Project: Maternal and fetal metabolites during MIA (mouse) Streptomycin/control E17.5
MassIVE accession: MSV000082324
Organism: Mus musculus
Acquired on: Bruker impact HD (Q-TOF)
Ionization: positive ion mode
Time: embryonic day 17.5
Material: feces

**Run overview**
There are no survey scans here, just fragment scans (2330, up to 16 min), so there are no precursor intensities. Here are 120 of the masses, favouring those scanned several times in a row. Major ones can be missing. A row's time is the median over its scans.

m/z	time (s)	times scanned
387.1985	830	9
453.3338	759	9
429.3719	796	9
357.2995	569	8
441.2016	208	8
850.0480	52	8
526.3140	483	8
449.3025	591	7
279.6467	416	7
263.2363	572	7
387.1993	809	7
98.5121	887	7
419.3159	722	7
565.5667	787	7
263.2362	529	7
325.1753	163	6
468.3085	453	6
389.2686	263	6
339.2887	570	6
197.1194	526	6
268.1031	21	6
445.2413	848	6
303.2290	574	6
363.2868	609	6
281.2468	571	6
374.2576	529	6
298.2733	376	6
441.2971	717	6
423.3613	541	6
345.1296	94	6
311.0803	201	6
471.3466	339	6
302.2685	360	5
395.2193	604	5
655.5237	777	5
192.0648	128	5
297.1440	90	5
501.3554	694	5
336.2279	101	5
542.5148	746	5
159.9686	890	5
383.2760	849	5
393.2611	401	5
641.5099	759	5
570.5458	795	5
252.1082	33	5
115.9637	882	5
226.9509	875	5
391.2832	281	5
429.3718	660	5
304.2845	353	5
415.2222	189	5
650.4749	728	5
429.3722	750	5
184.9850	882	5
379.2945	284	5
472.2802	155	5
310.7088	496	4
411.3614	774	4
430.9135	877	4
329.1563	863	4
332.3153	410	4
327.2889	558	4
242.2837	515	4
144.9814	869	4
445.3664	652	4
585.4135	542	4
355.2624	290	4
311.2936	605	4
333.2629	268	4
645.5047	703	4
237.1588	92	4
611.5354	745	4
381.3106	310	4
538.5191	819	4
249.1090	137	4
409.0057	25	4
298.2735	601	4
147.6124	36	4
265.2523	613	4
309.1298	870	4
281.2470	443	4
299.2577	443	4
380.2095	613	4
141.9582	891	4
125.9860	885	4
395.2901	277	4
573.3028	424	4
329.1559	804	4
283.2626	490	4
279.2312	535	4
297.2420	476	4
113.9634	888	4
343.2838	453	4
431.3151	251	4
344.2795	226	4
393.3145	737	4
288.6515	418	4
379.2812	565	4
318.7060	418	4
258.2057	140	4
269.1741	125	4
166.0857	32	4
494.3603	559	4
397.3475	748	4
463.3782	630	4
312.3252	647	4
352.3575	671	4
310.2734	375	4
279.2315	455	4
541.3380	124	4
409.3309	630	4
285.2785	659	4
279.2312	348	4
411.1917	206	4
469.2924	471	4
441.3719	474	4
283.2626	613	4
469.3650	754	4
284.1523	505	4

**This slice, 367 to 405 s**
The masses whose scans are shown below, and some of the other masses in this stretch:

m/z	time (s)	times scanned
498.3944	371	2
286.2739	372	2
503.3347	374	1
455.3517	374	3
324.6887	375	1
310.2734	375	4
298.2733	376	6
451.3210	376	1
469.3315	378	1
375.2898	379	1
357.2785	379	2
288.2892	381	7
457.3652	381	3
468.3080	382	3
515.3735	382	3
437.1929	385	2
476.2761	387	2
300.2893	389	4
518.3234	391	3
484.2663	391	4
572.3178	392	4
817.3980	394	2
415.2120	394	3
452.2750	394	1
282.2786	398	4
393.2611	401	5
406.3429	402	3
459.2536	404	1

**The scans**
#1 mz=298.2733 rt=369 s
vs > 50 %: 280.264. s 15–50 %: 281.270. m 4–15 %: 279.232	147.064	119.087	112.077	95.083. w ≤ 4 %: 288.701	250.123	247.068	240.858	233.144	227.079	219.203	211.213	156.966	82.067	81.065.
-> Composition C18H36NO2+; not identified further.

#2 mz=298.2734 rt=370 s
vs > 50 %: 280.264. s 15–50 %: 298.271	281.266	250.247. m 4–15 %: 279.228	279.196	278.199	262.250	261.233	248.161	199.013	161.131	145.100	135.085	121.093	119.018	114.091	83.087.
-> A weak lead: SPB 18:2;O2, C18H35NO2, [M+H]+.
Peak assignments:
- 114.091: C6H12NO+ (loss of C12H24O)
- 145.100: C11H13+
- 280.264: C18H34NO+ (loss of H2O)
- 298.271: C18H36NO2+ (precursor)

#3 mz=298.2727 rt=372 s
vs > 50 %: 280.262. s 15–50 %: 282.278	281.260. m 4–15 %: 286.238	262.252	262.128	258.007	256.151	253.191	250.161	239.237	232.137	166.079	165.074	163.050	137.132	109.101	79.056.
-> Composition C18H36NO2+; not identified further.
Peak assignments:
- 109.101: C8H13+ (loss of C10H23NO2)
- 137.132: C10H17+ (loss of C8H19NO2)
- 239.237: C16H31O+ (loss of C2H5NO)
- 262.252: C18H32N+ (loss of 2 H2O)
- 280.262: C18H34NO+ (loss of H2O)

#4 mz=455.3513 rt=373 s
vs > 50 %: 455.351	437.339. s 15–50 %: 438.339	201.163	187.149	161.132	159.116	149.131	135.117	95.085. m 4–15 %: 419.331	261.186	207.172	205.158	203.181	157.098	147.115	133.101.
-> Composition C30H47O3+; not identified further.

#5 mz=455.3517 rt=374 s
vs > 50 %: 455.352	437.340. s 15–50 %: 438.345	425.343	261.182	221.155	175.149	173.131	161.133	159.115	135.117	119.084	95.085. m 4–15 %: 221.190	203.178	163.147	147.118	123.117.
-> Composition C30H47O3+; not identified further.
Peak assignments:
- 95.085: C7H11+
- 123.117: C9H15+
- 135.117: C10H15+
- 159.115: C12H15+
- 161.133: C12H17+
- 163.147: C12H19+
- 173.131: C13H17+
- 221.190: C15H25O+
- 437.340: C30H45O2+ (loss of H2O)
- 455.352: C30H47O3+ (precursor)

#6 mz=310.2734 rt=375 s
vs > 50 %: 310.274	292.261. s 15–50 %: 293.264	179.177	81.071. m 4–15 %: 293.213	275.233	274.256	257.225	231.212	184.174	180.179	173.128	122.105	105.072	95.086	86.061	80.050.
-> Composition C19H36NO2+; not identified further. This scan alone may not settle the call.

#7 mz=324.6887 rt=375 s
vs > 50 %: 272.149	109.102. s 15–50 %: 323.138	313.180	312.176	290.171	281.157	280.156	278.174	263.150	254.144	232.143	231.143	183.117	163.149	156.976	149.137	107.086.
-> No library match. Formula: undetermined. Small ions: 107.086 C8H11+.

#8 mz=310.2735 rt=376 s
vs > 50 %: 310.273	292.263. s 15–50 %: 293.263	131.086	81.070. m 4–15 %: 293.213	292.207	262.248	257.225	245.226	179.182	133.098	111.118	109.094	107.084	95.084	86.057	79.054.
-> Composition C19H36NO2+; not identified further. This scan alone may not settle the call.
Peak assignments:
- 79.054: C6H7+
- 81.070: C6H9+
- 131.086: C10H11+
- 245.226: C18H29+
- 257.225: C19H29+ (loss of 2 H2O + NH3)
- 292.263: C19H34NO+ (loss of H2O)
- 310.273: C19H36NO2+ (precursor)

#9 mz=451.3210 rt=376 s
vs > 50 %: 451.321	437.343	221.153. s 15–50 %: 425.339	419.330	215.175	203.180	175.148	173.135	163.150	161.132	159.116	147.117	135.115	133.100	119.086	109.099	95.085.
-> Best ion formula, uncertain: C30H43O3+.

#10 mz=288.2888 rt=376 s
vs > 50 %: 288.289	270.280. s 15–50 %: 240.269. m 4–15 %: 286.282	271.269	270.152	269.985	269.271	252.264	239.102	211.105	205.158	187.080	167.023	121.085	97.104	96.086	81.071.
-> Likely formula C17H37NO2 ([M+H]+, ion C17H38NO2+).
Peak assignments:
- 240.269: C16H34N+ (loss of CH4O2)
- 270.280: C17H36NO+ (loss of H2O)
- 288.289: C17H38NO2+ (precursor)

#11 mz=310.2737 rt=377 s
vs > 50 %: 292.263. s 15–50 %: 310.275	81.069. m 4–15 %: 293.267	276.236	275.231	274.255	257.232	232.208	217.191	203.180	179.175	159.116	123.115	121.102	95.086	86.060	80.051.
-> Composition C19H36NO2+; not identified further. This scan alone may not settle the call.
Peak assignments:
- 81.069: C6H9+
- 86.060: C4H8NO+
- 159.116: C12H15+
- 292.263: C19H34NO+ (loss of H2O)
- 310.275: C19H36NO2+ (precursor)

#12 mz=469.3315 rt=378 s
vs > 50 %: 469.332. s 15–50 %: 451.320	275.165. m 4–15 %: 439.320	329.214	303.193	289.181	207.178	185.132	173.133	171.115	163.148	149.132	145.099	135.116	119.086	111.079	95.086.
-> Composition C30H45O4+; not identified further.
Peak assignments:
- 95.086: C7H11+
- 111.079: C7H11O+
- 119.086: C9H11+
- 135.116: C10H15+
- 149.132: C11H17+
- 163.148: C12H19+
- 185.132: C14H17+
- 303.193: C19H27O3+ (loss of C11H18O)
- 439.320: C29H43O3+ (loss of CH2O)
- 451.320: C30H43O3+ (loss of H2O)
- 469.332: C30H45O4+ (precursor)

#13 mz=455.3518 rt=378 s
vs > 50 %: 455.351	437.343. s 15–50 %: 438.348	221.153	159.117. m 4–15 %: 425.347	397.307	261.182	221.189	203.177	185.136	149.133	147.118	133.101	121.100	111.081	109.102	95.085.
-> Composition C30H47O3+; not identified further.
Peak assignments:
- 95.085: C7H11+
- 109.102: C8H13+
- 111.081: C7H11O+
- 121.100: C9H13+
- 133.101: C10H13+
- 149.133: C11H17+
- 159.117: C12H15+
- 221.153: C14H21O2+
- 221.189: C15H25O+
- 397.307: C27H41O2+ (loss of C3H6O)
- 455.351: C30H47O3+ (precursor)

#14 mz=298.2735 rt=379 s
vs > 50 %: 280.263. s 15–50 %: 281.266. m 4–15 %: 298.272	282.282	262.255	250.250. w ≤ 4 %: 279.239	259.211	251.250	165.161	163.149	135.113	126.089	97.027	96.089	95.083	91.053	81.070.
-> Likely formula C18H35NO2 ([M+H]+, ion C18H36NO2+). This scan alone may not settle the call.
Peak assignments:
- 280.263: C18H34NO+ (loss of H2O)
- 298.272: C18H36NO2+ (precursor)

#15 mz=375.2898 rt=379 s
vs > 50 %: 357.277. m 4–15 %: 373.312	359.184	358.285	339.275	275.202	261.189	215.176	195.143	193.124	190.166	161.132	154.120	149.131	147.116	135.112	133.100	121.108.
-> Composition C24H39O3+; not identified further. Likely class: Steroids and steroid derivatives.
Peak assignments:
- 147.116: C11H15+
- 149.131: C11H17+
- 161.132: C12H17+
- 357.277: C24H37O2+ (loss of H2O)
- 358.285: C24H38O2+•

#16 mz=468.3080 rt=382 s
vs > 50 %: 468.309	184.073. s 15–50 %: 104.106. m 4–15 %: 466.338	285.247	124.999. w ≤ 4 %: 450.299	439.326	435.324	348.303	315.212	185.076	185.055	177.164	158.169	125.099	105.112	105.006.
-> LPC 14:0, C22H46NO7P, [M+H]+; lysophosphatidylcholine by its class-specific fragments.
Peak assignments:
- 104.106: C5H14NO+
- 124.999: C2H6O4P+
- 177.164: C13H21+
- 184.073: C5H15NO4P+
- 450.299: C22H45NO6P+ (loss of H2O)
- 468.309: C22H47NO7P+ (precursor)

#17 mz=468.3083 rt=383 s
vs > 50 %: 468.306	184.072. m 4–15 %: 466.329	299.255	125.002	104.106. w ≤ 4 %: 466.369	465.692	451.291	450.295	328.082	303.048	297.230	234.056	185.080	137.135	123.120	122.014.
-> Fragments are those of a lysophosphatidylcholine. Mass fits LPC 14:0, C22H46NO7P, as [M+H]+.
Peak assignments:
- 185.080: C9H13O4+
- 450.295: C22H45NO6P+ (loss of H2O)
- 468.306: C22H47NO7P+ (precursor)

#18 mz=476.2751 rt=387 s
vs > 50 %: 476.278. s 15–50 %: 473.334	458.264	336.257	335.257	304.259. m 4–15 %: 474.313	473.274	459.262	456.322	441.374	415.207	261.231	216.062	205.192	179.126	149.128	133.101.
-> lysophosphatidylethanolamine; LPE 18:3; C23H42NO7P; [M+H]+.
Peak assignments:
- 133.101: C10H13+
- 179.126: C8H19O4+
- 216.062: C5H15NO6P+
- 335.257: C21H35O3+ (loss of C2H8NO4P)
- 458.264: C23H41NO6P+ (loss of H2O)
- 476.278: C23H43NO7P+ (precursor)

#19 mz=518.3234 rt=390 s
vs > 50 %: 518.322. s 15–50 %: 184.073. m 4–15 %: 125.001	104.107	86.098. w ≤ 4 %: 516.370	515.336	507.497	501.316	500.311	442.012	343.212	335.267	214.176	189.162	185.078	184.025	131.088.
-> Lipid: LPC 18:3 (C26H48NO7P, [M+H]+).
Peak assignments:
- 104.107: C5H14NO+
- 184.073: C5H15NO4P+
- 500.311: C26H47NO6P+ (loss of H2O)
- 518.322: C26H49NO7P+ (precursor)

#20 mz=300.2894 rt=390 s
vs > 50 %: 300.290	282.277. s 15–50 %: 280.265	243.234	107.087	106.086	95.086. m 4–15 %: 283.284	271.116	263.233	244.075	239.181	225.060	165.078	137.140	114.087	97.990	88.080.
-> Composition C18H38NO2+; not identified further.
Possible structures for C18H37NO2 [M+H]+ (probability):
- 3-dehydro-sphinganine, CCCCCCCCCCCCCCCC(=O)C(N)CO (10%)
- something else (90%)
Peak assignments:
- 95.086: C7H11+
- 106.086: C4H12NO2+ (loss of C14H26)
- 282.277: C18H36NO+ (loss of H2O)
- 300.290: C18H38NO2+ (precursor)

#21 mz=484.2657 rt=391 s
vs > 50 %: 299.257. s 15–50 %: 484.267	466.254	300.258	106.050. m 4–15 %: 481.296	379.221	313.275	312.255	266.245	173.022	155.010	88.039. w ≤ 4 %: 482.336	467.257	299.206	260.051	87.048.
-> A weak lead: LPS 15:0, C21H42NO9P, [M+H]+.
Peak assignments:
- 88.039: C3H6NO2+
- 106.050: C3H8NO3+
- 155.010: C3H8O5P+
- 299.257: C18H35O3+ (loss of C3H8NO6P)
- 466.254: C21H41NO8P+ (loss of H2O)
- 484.267: C21H43NO9P+ (precursor)

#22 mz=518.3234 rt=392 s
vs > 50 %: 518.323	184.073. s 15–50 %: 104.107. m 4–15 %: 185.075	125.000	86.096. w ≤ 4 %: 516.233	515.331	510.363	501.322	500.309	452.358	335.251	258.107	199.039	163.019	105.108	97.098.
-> Fragments are those of a lysophosphatidylcholine. Mass fits LPC 18:3, C26H48NO7P, as [M+H]+.
Peak assignments:
- 86.096: C5H12N+
- 104.107: C5H14NO+
- 125.000: C2H6O4P+
- 184.073: C5H15NO4P+
- 518.323: C26H49NO7P+ (precursor)

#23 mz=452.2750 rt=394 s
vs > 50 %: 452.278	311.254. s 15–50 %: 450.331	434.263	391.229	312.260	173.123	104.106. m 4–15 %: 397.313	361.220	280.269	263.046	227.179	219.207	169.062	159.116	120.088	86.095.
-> Best ion formula, uncertain: C21H43NO7P+.

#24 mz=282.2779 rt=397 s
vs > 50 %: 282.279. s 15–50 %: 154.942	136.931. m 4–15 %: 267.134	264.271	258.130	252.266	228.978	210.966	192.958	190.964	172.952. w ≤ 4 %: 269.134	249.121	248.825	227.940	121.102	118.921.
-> Best ion formula, uncertain: C18H36NO+. This scan alone may not settle the call.

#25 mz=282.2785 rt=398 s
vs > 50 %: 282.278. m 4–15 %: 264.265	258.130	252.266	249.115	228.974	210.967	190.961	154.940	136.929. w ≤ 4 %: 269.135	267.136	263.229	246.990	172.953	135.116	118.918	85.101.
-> Best ion formula, uncertain: C18H36NO+.

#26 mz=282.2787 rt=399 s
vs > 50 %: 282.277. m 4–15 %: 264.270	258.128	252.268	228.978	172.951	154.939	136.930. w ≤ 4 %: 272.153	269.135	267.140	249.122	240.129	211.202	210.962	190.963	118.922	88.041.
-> Best ion formula, uncertain: C18H36NO+.

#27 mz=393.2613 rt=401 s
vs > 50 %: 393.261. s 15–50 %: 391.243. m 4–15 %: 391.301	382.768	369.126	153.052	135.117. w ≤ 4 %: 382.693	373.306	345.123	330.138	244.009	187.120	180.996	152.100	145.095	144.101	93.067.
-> Best ion formula, uncertain: C23H37O5+. This scan alone may not settle the call.

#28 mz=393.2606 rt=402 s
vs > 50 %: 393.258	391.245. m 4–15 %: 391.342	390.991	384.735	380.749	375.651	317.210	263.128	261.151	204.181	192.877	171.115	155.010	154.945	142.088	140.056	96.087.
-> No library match. Formula: undetermined.

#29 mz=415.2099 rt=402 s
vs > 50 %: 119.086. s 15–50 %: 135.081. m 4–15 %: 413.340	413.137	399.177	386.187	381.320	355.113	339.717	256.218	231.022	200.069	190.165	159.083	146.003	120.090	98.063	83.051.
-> Likely formula C24H30O6 ([M+H]+, ion C24H31O6+). This scan alone may not settle the call.
Peak assignments:
- 119.086: C9H11+
- 399.177: C23H27O6+ (loss of CH4)

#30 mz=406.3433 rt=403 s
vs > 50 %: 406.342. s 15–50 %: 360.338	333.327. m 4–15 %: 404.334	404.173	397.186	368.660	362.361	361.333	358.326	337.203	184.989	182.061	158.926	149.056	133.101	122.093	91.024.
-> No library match. Formula: undetermined. Mass differences fit CH2O2 to 360.338. Small ions: 133.101 C10H13+.

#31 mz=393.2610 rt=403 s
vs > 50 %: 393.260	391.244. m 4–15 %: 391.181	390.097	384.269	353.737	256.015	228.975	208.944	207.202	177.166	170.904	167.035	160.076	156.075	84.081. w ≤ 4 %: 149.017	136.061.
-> Best ion formula, uncertain: C23H37O5+. This scan alone may not settle the call.

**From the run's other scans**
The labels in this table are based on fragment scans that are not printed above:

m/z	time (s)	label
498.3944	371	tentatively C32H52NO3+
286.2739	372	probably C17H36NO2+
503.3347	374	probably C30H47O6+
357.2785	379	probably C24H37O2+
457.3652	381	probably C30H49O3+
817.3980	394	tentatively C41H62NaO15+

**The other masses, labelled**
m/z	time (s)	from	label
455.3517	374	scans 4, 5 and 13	probably C30H47O3+
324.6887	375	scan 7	unassigned
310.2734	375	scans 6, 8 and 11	probably C19H36NO2+
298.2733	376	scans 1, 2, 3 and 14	tentatively SPB 18:2;O2, C18H35NO2 [M+H]+
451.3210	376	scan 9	tentatively C30H43O3+
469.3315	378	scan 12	C30H45O4+
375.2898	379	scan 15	C24H39O3+
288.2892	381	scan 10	probably C17H37NO2 [M+H]+
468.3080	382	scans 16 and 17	LPC 14:0, C22H46NO7P [M+H]+
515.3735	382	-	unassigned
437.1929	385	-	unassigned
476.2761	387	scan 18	LPE 18:3, C23H42NO7P [M+H]+
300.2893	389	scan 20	C18H38NO2+
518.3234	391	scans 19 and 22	LPC 18:3, C26H48NO7P [M+H]+
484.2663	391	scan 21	tentatively LPS 15:0, C21H42NO9P [M+H]+
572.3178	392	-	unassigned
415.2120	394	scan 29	probably C24H30O6 [M+H]+
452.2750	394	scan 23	tentatively C21H43NO7P+
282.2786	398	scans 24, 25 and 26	tentatively C18H36NO+
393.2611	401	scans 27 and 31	tentatively C23H37O5+
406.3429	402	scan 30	unassigned
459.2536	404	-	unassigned